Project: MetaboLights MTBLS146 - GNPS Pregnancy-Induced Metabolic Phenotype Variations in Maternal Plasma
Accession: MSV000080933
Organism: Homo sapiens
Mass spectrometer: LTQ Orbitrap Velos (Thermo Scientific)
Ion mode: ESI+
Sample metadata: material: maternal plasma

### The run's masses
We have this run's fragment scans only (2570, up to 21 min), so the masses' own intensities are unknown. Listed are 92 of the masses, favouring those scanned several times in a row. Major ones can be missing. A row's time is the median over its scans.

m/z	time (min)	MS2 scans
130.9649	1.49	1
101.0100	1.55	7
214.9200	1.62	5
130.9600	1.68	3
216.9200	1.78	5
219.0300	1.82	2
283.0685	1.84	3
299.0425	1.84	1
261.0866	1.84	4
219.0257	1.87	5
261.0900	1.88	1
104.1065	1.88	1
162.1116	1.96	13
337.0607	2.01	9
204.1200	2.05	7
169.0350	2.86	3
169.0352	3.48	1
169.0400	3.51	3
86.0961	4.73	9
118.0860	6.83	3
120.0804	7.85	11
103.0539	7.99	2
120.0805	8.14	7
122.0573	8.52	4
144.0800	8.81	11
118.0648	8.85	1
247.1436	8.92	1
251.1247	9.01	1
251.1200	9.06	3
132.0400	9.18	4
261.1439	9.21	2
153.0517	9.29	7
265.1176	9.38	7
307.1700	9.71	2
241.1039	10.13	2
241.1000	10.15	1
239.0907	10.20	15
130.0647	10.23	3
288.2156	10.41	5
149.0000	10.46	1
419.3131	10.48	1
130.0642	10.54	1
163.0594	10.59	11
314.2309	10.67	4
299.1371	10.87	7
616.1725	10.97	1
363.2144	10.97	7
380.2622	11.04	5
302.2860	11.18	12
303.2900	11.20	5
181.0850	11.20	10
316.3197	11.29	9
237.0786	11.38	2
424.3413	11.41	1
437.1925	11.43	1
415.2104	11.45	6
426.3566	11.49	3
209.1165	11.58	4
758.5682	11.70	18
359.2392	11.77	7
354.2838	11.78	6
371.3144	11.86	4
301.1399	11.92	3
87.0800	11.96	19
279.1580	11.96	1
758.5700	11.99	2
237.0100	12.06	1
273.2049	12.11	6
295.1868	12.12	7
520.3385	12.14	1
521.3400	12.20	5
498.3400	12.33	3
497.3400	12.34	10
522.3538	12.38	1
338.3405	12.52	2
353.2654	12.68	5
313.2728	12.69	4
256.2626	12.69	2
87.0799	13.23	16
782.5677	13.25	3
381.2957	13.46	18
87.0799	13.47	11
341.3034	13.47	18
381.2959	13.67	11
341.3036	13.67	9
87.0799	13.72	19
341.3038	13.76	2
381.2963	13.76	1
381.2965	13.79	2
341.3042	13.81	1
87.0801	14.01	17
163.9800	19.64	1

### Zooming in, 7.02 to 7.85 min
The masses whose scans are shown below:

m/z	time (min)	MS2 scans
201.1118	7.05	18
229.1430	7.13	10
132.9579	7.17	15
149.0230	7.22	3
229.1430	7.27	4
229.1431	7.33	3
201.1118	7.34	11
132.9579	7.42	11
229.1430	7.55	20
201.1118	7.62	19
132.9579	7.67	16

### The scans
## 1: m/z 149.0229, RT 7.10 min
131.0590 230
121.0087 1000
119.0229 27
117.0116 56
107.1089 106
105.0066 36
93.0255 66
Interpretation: Tentative composition C8H5O3+. This scan alone may not settle the call. Much of the strong signal is not assigned to this ion.

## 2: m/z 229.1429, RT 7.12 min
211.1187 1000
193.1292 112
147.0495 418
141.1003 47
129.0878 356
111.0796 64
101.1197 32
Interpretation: Tentative composition C12H21O4+. This scan alone may not settle the call. Much of the strong signal is not assigned to this ion.

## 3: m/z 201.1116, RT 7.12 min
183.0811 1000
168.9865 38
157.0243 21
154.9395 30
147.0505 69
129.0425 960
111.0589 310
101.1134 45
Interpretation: Tentative composition C10H17O4+. This scan alone may not settle the call. Much of the strong signal is not assigned to this ion.

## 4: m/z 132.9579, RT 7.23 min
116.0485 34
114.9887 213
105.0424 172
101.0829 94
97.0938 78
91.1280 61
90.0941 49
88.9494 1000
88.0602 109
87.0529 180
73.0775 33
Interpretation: Reads as inorganic or metal-containing ion. This scan alone may not settle the call. Confidence 0.68.

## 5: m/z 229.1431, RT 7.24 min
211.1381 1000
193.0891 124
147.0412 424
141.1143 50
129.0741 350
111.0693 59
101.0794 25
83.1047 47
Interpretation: Tentative composition C12H21O4+. This scan alone may not settle the call. Much of the strong signal is not assigned to this ion.

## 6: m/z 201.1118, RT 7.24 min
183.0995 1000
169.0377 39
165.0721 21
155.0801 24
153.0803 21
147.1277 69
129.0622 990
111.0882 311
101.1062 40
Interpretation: Tentative composition C10H17O4+. This scan alone may not settle the call. Much of the strong signal is not assigned to this ion.

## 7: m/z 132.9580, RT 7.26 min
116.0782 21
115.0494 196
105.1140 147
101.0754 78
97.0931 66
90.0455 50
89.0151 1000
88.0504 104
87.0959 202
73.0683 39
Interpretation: Reads as inorganic or metal-containing ion. This scan alone may not settle the call. Confidence 0.75.

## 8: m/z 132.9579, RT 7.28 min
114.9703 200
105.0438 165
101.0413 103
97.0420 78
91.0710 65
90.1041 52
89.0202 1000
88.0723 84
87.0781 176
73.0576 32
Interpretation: Reads as inorganic or metal-containing ion. This scan alone may not settle the call. Confidence 0.71.

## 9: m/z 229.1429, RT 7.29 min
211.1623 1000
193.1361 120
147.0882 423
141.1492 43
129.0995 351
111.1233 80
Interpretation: Tentative composition C12H21O4+. This scan alone may not settle the call. Much of the strong signal is not assigned to this ion.

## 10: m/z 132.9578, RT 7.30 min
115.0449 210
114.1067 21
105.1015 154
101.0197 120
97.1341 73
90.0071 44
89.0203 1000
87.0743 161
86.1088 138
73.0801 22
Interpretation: Reads as inorganic or metal-containing ion. This scan alone may not settle the call. Confidence 0.67.

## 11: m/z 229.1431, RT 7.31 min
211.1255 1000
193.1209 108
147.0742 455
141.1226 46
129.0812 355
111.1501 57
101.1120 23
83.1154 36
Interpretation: Tentative composition C12H21O4+. This scan alone may not settle the call. Much of the strong signal is not assigned to this ion.

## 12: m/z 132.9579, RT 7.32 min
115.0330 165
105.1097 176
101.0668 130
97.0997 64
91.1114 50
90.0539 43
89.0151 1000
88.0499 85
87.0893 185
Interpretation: Reads as inorganic or metal-containing ion. This scan alone may not settle the call. Confidence 0.76.

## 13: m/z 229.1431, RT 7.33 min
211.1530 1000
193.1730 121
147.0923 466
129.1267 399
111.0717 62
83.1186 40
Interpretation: Tentative composition C12H21O4+. This scan alone may not settle the call. Much of the strong signal is not assigned to this ion.

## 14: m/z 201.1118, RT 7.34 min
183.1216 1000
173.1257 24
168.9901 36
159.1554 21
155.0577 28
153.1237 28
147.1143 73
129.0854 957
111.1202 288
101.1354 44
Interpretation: Tentative composition C10H17O4+. This scan alone may not settle the call. Much of the strong signal is not assigned to this ion.

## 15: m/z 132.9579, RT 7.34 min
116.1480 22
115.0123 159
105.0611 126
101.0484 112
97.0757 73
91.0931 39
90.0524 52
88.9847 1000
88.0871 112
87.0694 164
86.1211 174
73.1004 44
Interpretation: Reads as inorganic or metal-containing ion. This scan alone may not settle the call. Confidence 0.75.

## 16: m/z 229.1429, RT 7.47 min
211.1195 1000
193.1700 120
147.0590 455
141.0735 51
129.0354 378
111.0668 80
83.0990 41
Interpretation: Composition C12H21O4+; not identified further. This scan alone may not settle the call. Much of the strong signal is not assigned to this ion.

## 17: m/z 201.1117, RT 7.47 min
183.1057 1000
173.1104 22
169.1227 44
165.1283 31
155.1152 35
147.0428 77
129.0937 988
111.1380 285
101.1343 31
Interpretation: Tentative composition C10H17O4+. This scan alone may not settle the call. Much of the strong signal is not assigned to this ion.

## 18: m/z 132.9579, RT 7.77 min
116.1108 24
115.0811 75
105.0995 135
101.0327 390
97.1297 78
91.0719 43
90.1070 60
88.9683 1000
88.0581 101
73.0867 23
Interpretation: Reads as inorganic or metal-containing ion. This scan alone may not settle the call. Confidence 0.66.

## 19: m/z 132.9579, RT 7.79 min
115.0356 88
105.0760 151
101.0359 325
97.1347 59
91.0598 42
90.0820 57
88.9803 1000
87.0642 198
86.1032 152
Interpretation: Reads as inorganic or metal-containing ion. This scan alone may not settle the call. Confidence 0.71.

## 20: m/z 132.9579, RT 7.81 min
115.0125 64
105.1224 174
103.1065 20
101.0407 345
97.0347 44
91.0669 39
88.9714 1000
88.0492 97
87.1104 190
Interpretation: Reads as inorganic or metal-containing ion. This scan alone may not settle the call. Confidence 0.62.

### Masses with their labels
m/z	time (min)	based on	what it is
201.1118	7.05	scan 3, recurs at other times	tentatively C10H17O4+ (the spectrum may be mixed) (perhaps background, or a peak's tail)
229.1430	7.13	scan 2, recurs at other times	tentatively C12H21O4+ (the spectrum may be mixed) (perhaps background, or a peak's tail)
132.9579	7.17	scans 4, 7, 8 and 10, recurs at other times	probably an inorganic or metal-containing ion (perhaps background, or a peak's tail)
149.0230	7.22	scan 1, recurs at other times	tentatively C8H5O3+ (the spectrum may be mixed) (perhaps background, or a peak's tail)
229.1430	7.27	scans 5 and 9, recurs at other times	tentatively C12H21O4+ (the spectrum may be mixed) (perhaps background, or a peak's tail)
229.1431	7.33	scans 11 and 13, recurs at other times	tentatively C12H21O4+ (the spectrum may be mixed) (perhaps background, or a peak's tail)
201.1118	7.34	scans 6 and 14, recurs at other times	tentatively C10H17O4+ (the spectrum may be mixed) (perhaps background, or a peak's tail)
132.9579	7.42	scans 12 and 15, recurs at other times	probably an inorganic or metal-containing ion (perhaps background, or a peak's tail)
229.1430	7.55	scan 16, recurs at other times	probably C12H21O4+ (the spectrum may be mixed) (perhaps background, or a peak's tail)
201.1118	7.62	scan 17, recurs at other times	tentatively C10H17O4+ (the spectrum may be mixed) (perhaps background, or a peak's tail)
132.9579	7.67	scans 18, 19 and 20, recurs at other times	probably an inorganic or metal-containing ion (perhaps background, or a peak's tail)